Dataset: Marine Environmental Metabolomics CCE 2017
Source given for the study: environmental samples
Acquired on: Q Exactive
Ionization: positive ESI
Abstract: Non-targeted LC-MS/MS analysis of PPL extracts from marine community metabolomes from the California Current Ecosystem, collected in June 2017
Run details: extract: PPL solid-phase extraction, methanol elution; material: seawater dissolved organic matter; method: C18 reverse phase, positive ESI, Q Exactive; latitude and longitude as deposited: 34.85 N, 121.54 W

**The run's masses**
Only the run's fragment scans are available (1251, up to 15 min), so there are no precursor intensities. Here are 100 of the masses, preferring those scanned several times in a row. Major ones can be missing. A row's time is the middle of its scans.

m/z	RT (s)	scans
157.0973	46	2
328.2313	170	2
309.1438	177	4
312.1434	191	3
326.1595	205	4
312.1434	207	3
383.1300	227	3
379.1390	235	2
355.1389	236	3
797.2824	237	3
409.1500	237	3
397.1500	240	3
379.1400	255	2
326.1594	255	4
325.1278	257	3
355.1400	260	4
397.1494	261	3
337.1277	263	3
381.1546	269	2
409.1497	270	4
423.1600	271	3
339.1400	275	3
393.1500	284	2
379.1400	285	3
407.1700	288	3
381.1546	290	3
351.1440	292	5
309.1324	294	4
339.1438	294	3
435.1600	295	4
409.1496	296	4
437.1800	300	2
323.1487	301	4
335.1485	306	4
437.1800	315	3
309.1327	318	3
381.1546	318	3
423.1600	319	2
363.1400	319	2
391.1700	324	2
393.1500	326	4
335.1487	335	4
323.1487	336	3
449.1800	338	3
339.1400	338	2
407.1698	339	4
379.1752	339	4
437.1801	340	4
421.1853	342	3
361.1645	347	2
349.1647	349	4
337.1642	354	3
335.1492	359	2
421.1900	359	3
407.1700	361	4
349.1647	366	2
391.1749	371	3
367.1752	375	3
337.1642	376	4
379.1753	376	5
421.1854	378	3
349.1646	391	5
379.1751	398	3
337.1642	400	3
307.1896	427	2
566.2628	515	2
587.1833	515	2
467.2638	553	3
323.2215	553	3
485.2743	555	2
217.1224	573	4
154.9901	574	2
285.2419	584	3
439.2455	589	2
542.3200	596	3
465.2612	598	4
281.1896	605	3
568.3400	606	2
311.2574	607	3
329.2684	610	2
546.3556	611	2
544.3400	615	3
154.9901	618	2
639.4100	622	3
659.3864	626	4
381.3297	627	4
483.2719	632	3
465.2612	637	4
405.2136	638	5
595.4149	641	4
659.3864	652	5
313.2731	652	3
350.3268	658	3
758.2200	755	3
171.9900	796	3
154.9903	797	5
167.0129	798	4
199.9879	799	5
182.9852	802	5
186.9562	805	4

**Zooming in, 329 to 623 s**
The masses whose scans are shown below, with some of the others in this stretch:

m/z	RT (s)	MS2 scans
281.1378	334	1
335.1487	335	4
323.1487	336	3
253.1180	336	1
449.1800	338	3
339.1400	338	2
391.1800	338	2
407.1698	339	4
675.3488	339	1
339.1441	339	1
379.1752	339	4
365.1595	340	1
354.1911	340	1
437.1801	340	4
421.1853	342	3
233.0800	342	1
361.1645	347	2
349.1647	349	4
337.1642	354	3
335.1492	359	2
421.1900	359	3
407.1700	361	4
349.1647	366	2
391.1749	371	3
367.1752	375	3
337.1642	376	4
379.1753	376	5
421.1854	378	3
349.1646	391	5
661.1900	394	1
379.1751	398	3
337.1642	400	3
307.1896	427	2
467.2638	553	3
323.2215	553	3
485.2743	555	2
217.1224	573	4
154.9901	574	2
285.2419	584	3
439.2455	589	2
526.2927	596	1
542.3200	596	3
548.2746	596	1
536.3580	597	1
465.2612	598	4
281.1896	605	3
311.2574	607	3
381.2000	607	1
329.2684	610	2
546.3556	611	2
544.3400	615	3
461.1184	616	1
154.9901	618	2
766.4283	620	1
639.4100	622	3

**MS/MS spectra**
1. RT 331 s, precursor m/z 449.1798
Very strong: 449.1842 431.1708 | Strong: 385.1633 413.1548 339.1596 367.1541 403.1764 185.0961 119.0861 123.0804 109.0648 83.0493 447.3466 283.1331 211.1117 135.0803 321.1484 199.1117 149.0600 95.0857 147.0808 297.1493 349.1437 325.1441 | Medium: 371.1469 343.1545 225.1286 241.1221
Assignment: Losses from the precursor: H2O to 431.1708, CH2O2 + H2O to 385.1633. By mass alone: 135.0803 C9H11O+, 123.0804 C8H11O+, 119.0861 C9H11+, 109.0648 C7H9O+, 95.0857 C7H11+, 83.0493 C5H7O+. No confident formula. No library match.

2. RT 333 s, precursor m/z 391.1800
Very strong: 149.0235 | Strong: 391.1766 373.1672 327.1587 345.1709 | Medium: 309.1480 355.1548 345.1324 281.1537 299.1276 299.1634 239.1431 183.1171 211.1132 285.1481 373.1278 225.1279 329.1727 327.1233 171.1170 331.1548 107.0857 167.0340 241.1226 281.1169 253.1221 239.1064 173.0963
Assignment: By mass alone: 171.1170 C13H15+, 107.0857 C8H11+. No confident formula. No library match.

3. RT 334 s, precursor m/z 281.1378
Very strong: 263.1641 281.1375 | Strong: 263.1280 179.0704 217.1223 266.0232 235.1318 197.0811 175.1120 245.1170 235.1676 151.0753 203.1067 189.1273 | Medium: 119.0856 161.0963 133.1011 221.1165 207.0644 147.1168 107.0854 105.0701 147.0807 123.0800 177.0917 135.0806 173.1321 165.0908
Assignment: Likely formula C15H20O5 ([M+H]+, ion C15H21O5+). Confidence 0.87.
Annotated peaks: m/z 105.0701 C8H9+ | m/z 107.0854 C8H11+ | m/z 119.0856 C9H11+ | m/z 123.0800 C8H11O+ | m/z 135.0806 C9H11O+ | m/z 147.0807 C10H11O+ | m/z 147.1168 C11H15+ | m/z 151.0753 C9H11O2+ | m/z 161.0963 C11H13O+ | m/z 165.0908 C10H13O2+ | m/z 173.1321 C13H17+ | m/z 175.1120 C12H15O+ | m/z 177.0917 C11H13O2+ | m/z 179.0704 C10H11O3+ | m/z 189.1273 C13H17O+ loss of C2H4O4 | m/z 197.0811 C10H13O4+ loss of C5H8O | m/z 203.1067 C13H15O2+ loss of C2H6O3 | m/z 207.0644 C11H11O4+ loss of C4H10O | m/z 217.1223 C14H17O2+ loss of CH2O2 + H2O | m/z 221.1165 C13H17O3+ loss of C2H4O2 | m/z 245.1170 C15H17O3+ loss of 2 H2O | m/z 263.1280 C15H19O4+ loss of H2O | m/z 281.1375 precursor

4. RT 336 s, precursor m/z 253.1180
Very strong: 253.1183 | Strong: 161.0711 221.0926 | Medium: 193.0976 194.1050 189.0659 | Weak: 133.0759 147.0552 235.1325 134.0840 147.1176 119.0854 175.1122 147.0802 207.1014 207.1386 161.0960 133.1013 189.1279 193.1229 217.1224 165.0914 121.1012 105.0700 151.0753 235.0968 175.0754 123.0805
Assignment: Likely formula C12H16N2O4 ([M+H]+, ion C12H17N2O4+). Confidence 0.99.
Annotated peaks: m/z 133.0759 C8H9N2+ | m/z 147.0552 C8H7N2O+ | m/z 147.1176 C11H15+ | m/z 161.0711 C9H9N2O+ loss of C3H8O3 | m/z 189.0659 C10H9N2O2+ | m/z 193.0976 C10H13N2O2+ loss of C2H4O2 | m/z 194.1050 C10H14N2O2+• | m/z 221.0926 C11H13N2O3+ loss of CH4O | m/z 253.1183 precursor
Structure candidates for C12H16N2O4 [M+H]+, most likely first: methyl 3-[5-(3-methoxy-3-oxopropyl)pyrazin-2-yl]propanoate, COC(=O)CCc1cnc(CCC(=O)OC)cn1 0.11 | other 0.89

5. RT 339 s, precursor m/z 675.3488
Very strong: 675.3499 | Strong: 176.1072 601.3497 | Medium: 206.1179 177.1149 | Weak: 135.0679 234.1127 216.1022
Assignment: Losses from the precursor: C2H2O3 to 601.3497. Ranked ion formulas (unconfirmed): C35H51N2O11+ 0.24. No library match.

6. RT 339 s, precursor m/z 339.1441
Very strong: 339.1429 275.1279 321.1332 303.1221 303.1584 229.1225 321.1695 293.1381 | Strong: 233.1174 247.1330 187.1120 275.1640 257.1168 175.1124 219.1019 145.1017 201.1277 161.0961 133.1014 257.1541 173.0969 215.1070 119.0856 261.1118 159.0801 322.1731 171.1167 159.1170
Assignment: Likely formula C17H22O7 ([M+H]+, ion C17H23O7+). Confidence 0.79.
Annotated peaks: m/z 119.0856 C9H11+ | m/z 159.0801 C11H11O+ | m/z 159.1170 C12H15+ | m/z 161.0961 C11H13O+ | m/z 171.1167 C13H15+ | m/z 173.0969 C12H13O+ | m/z 175.1124 C12H15O+ | m/z 187.1120 C13H15O+ | m/z 201.1277 C14H17O+ | m/z 215.1070 C14H15O2+ | m/z 219.1019 C13H15O3+ | m/z 229.1225 C15H17O2+ | m/z 233.1174 C14H17O3+ | m/z 247.1330 C15H19O3+ loss of C2H4O4 | m/z 257.1168 C16H17O3+ | m/z 261.1118 C15H17O4+ loss of C2H6O3 | m/z 275.1279 C16H19O4+ loss of CH2O2 + H2O | m/z 293.1381 C16H21O5+ loss of CH2O2 | m/z 303.1221 C17H19O5+ loss of 2 H2O | m/z 321.1332 C17H21O6+ loss of H2O | m/z 339.1429 precursor

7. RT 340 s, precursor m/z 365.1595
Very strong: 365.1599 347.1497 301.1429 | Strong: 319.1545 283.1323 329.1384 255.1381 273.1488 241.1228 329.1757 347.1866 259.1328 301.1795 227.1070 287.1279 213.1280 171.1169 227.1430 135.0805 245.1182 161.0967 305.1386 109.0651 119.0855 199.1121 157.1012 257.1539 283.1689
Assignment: The ion is C19H25O7+. Confidence 1.00.
Annotated peaks: m/z 109.0651 C7H9O+ | m/z 119.0855 C9H11+ | m/z 135.0805 C9H11O+ | m/z 161.0967 C11H13O+ | m/z 171.1169 C13H15+ | m/z 199.1121 C14H15O+ | m/z 213.1280 C15H17O+ | m/z 227.1070 C15H15O2+ | m/z 227.1430 C16H19O+ | m/z 241.1228 C16H17O2+ | m/z 245.1182 C15H17O3+ | m/z 255.1381 C17H19O2+ | m/z 257.1539 C17H21O2+ | m/z 259.1328 C16H19O3+ | m/z 273.1488 C17H21O3+ loss of C2H4O4 | m/z 283.1323 C18H19O3+ | m/z 287.1279 C17H19O4+ loss of C2H6O3 | m/z 301.1429 C18H21O4+ loss of CH2O2 + H2O | m/z 305.1386 C17H21O5+ loss of C2H4O2 | m/z 319.1545 C18H23O5+ loss of CH2O2 | m/z 329.1384 C19H21O5+ loss of 2 H2O | m/z 347.1497 C19H23O6+ loss of H2O | m/z 365.1599 precursor

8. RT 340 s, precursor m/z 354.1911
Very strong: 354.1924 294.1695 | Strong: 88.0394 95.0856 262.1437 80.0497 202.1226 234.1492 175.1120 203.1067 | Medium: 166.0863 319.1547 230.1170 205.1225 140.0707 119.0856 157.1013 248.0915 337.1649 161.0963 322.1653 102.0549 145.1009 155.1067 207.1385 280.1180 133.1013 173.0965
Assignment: The ion is C18H28NO6+. Confidence 0.99.
Annotated peaks: m/z 80.0497 C5H6N+ | m/z 88.0394 C3H6NO2+ | m/z 95.0856 C7H11+ | m/z 102.0549 C4H8NO2+ | m/z 119.0856 C9H11+ | m/z 140.0707 C7H10NO2+ | m/z 155.1067 C9H15O2+ | m/z 161.0963 C11H13O+ | m/z 166.0863 C9H12NO2+ | m/z 173.0965 C12H13O+ | m/z 175.1120 C12H15O+ | m/z 202.1226 C13H16NO+ | m/z 203.1067 C13H15O2+ | m/z 205.1225 C13H17O2+ | m/z 207.1385 C13H19O2+ | m/z 234.1492 C14H20NO2+ | m/z 262.1437 C15H20NO3+ loss of C3H8O3 | m/z 280.1180 C14H18NO5+ loss of C4H10O | m/z 294.1695 C16H24NO4+ loss of C2H4O2 | m/z 319.1547 C18H23O5+ loss of H2O + NH3 | m/z 322.1653 C17H24NO5+ loss of CH4O | m/z 337.1649 C18H25O6+ loss of NH3 | m/z 354.1924 precursor

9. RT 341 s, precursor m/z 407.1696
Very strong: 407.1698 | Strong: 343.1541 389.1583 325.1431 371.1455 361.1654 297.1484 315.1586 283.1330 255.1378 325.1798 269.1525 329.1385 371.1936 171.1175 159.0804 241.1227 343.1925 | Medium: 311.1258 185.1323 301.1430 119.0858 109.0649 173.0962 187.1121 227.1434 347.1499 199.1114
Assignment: Likely formula C21H26O8 ([M+H]+, ion C21H27O8+). Confidence 0.84.
Annotated peaks: m/z 109.0649 C7H9O+ | m/z 119.0858 C9H11+ | m/z 159.0804 C11H11O+ | m/z 171.1175 C13H15+ | m/z 173.0962 C12H13O+ | m/z 185.1323 C14H17+ | m/z 187.1121 C13H15O+ | m/z 199.1114 C14H15O+ | m/z 227.1434 C16H19O+ | m/z 241.1227 C16H17O2+ | m/z 255.1378 C17H19O2+ | m/z 283.1330 C18H19O3+ | m/z 297.1484 C19H21O3+ | m/z 301.1430 C18H21O4+ | m/z 315.1586 C19H23O4+ loss of C2H4O4 | m/z 325.1431 C20H21O4+ | m/z 329.1385 C19H21O5+ loss of C2H6O3 | m/z 343.1541 C20H23O5+ loss of CH2O2 + H2O | m/z 347.1499 C19H23O6+ loss of C2H4O2 | m/z 361.1654 C20H25O6+ loss of CH2O2 | m/z 389.1583 C21H25O7+ loss of H2O | m/z 407.1698 precursor

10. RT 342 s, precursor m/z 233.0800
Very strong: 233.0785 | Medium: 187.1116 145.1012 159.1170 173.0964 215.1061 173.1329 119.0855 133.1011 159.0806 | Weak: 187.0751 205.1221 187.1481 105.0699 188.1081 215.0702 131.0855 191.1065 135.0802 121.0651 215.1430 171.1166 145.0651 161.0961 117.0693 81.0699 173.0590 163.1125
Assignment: Losses from the precursor: H2O to 215.0702, CH2O2 to 187.0751, C2H4O2 to 173.0590, C2H2O3 to 159.0806. By mass alone: 135.0802 C9H11O+, 131.0855 C10H11+, 121.0651 C8H9O+, 119.0855 C9H11+, 105.0699 C8H9+, 81.0699 C6H9+. No confident formula. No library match.

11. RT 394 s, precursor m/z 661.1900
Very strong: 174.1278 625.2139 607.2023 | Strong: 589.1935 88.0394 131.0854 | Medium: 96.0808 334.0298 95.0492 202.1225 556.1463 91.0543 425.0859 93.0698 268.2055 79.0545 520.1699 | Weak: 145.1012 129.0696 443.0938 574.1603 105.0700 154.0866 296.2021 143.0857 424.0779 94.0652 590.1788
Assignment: Losses from the precursor: HCl to 625.2139. By mass alone: 174.1278 C12H16N+, 131.0854 C10H11+, 96.0808 C6H10N+, 95.0492 C6H7O+, 93.0698 C7H9+, 91.0543 C7H7+, 88.0394 C3H6NO2+. No confident formula. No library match.

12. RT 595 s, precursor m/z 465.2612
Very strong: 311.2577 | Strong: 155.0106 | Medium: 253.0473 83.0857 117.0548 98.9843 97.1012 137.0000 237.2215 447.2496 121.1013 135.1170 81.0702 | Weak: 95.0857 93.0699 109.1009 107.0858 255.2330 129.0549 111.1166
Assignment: Ion formula probably C22H42O8P+. Confidence 0.81.
Annotated peaks: m/z 81.0702 C6H9+ | m/z 83.0857 C6H11+ | m/z 97.1012 C7H13+ | m/z 98.9843 H4O4P+ | m/z 117.0548 C5H9O3+ | m/z 121.1013 C9H13+ | m/z 135.1170 C10H15+ | m/z 137.0000 C3H6O4P+ | m/z 155.0106 C3H8O5P+ | m/z 237.2215 C16H29O+ | m/z 253.0473 C8H14O7P+ | m/z 311.2577 C19H35O3+ | m/z 447.2496 C22H40O7P+ loss of H2O

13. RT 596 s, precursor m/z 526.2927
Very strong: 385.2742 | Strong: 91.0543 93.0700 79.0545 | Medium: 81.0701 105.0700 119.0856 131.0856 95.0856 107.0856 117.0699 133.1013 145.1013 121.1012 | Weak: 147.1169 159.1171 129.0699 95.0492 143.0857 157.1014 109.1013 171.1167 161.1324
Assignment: [M+H]+ of LPE 22:6, C27H44NO7P (rule-based lipid annotation). Double-bond position and branching are not determined.
Annotated peaks: m/z 79.0545 C6H7+ | m/z 81.0701 C6H9+ | m/z 91.0543 C7H7+ | m/z 93.0700 C7H9+ | m/z 95.0856 C7H11+ | m/z 105.0700 C8H9+ | m/z 107.0856 C8H11+ | m/z 117.0699 C9H9+ | m/z 119.0856 C9H11+ | m/z 121.1012 C9H13+ | m/z 131.0856 C10H11+ | m/z 385.2742 C25H37O3+

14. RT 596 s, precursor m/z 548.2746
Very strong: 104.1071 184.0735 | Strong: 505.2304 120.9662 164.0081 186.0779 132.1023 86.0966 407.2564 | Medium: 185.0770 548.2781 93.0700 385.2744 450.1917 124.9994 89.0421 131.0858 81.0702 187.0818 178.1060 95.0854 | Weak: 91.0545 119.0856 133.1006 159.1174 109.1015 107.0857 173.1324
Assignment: Appears at about the same time as scan 13, and together they fit one molecule, C27H44NO7P, as [M+H]+ there and [M+Na]+ here. So this ion is probably C27H44NNaO7P+.
Annotated peaks: m/z 81.0702 C6H9+ | m/z 86.0966 C5H12N+ | m/z 93.0700 C7H9+ | m/z 95.0854 C7H11+ | m/z 104.1071 C5H14NO+ | m/z 131.0858 C10H11+ | m/z 132.1023 C6H14NO2+ | m/z 164.0081 C2H8NNaO4P+ | m/z 385.2744 C25H37O3+ | m/z 548.2781 precursor

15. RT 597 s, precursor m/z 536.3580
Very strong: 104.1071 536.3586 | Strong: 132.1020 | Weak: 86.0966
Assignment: Likely LDGCC 20:5, CCC=CCC=CCC=CCC=CCC=CCCCC(=O)OCC(O)COC(OCC[N+](C)(C)C)C(=O)[O-] or a close isomer (C30H49NO7, [M+H]+). A better scan would help confirm this. Confidence 0.73.
Annotated peaks: m/z 104.1071 C5H14NO+ | m/z 132.1020 C6H14NO2+ | m/z 536.3586 precursor
Structure candidates for C30H49NO7 [M+H]+, most likely first: LDGCC 20:5, CCC=CCC=CCC=CCC=CCC=CCCCC(=O)OCC(O)COC(OCC[N+](C)(C)C)C(=O)[O-] 0.22 | other 0.78

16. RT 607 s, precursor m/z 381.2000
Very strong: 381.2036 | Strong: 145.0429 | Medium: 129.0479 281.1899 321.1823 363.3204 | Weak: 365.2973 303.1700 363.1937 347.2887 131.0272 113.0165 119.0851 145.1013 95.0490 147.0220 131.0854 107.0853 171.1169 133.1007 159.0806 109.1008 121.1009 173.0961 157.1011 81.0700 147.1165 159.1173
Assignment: By mass alone: 171.1169 C13H15+, 131.0854 C10H11+, 119.0851 C9H11+, 107.0853 C8H11+, 95.0490 C6H7O+. Ranked ion formulas (unconfirmed): C23H29N2OS+ 0.12. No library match.

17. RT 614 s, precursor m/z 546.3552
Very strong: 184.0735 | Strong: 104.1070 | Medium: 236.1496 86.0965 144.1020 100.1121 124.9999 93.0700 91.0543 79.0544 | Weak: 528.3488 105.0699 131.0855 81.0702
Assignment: [M+H]+ of LPC 20:3, C28H52NO7P (rule-based lipid annotation). The chain is known only by its carbons and double bonds.
Annotated peaks: m/z 79.0544 C6H7+ | m/z 86.0965 C5H12N+ | m/z 91.0543 C7H7+ | m/z 93.0700 C7H9+ | m/z 100.1121 C6H14N+ | m/z 104.1070 C5H14NO+ | m/z 124.9999 C2H6O4P+ | m/z 144.1020 C7H14NO2+ | m/z 184.0735 C5H15NO4P+

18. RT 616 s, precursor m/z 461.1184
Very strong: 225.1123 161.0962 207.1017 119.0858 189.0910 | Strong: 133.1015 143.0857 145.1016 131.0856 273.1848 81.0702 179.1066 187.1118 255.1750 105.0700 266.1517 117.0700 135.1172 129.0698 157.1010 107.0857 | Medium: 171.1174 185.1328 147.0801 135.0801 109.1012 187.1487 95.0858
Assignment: By mass alone: 171.1174 C13H15+, 143.0857 C11H11+, 135.1172 C10H15+, 135.0801 C9H11O+, 131.0856 C10H11+, 129.0698 C10H9+, 119.0858 C9H11+, 117.0700 C9H9+, 109.1012 C8H13+, 107.0857 C8H11+, 105.0700 C8H9+, 95.0858 C7H11+, 81.0702 C6H9+. No confident formula. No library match.

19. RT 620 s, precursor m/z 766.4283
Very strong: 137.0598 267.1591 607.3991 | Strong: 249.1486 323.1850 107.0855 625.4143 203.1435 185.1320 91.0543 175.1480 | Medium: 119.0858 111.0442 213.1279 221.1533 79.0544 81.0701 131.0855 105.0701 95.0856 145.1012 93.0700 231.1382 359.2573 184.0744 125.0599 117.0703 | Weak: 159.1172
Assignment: By mass alone: 131.0855 C10H11+, 125.0599 C7H9O2+, 119.0858 C9H11+, 111.0442 C6H7O2+, 107.0855 C8H11+, 105.0701 C8H9+, 95.0856 C7H11+, 93.0700 C7H9+, 91.0543 C7H7+, 81.0701 C6H9+, 79.0544 C6H7+. Commonly read as 91.0543 (benzyl or tropylium), though other structures fit. No confident formula. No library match.

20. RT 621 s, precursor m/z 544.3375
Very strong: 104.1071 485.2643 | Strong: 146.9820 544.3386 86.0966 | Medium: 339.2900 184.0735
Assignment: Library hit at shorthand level: LPC 18:1 | C26H52NO7P | [M+Na]+. The chain is known only by its carbons and double bonds.
Annotated peaks: m/z 86.0966 C5H12N+ | m/z 104.1071 C5H14NO+ | m/z 146.9820 C2H5NaO4P+ | m/z 339.2900 C21H39O3+ | m/z 485.2643 C23H43NaO7P+ loss of C3H9N | m/z 544.3386 precursor

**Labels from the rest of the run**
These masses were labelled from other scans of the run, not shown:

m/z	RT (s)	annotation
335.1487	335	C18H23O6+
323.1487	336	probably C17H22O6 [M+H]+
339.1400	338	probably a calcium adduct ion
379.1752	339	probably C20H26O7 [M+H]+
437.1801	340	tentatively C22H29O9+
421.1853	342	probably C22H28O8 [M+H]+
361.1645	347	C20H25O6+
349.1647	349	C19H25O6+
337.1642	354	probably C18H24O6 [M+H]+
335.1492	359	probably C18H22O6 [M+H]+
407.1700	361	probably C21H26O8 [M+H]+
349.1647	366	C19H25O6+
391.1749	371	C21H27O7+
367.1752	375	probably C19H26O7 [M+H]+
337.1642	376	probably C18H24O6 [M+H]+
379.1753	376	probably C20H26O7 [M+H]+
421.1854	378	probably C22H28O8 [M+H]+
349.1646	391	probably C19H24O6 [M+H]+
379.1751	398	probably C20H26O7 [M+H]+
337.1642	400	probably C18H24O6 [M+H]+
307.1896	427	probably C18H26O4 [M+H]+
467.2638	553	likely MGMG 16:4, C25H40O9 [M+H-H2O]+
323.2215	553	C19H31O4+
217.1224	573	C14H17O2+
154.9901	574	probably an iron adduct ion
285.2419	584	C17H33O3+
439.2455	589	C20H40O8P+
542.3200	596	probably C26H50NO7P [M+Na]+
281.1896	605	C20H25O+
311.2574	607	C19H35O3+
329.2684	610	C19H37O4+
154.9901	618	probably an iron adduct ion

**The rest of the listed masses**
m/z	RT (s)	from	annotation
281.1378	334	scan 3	probably C15H20O5 [M+H]+
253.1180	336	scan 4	probably C12H16N2O4 [M+H]+
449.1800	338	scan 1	not assigned
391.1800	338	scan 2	not assigned
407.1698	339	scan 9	probably C21H26O8 [M+H]+
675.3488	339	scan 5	not assigned
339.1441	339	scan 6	probably C17H22O7 [M+H]+
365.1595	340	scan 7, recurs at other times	C19H25O7+ (perhaps background, or a peak's tail)
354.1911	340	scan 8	C18H28NO6+
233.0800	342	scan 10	not assigned
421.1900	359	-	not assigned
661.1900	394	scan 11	not assigned
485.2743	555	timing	probably [M+H]+ of the molecule that gives 467.2638 (likely MGMG 16:4)
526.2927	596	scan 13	LPE 22:6, C27H44NO7P [M+H]+
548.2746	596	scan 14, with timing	probably [M+Na]+ of the molecule that gives 526.2927 (LPE 22:6)
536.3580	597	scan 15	likely LDGCC 20:5 or an isomer, C30H49NO7 [M+H]+
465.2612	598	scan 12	tentatively C22H42O8P+
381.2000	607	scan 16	not assigned
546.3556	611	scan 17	LPC 20:3, C28H52NO7P [M+H]+
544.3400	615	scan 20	putatively LPC 18:1, C26H52NO7P [M+Na]+
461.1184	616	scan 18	not assigned
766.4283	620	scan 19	not assigned
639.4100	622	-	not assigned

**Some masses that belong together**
- At 553 s, 2 masses probably come from one molecule, likely MGMG 16:4 (C25H40O9): 467.2638 [M+H-H2O]+ and 485.2743 [M+H]+.
- At 596 s, 2 masses probably come from one molecule, LPE 22:6 (C27H44NO7P): 526.2927 [M+H]+ and 548.2746 [M+Na]+.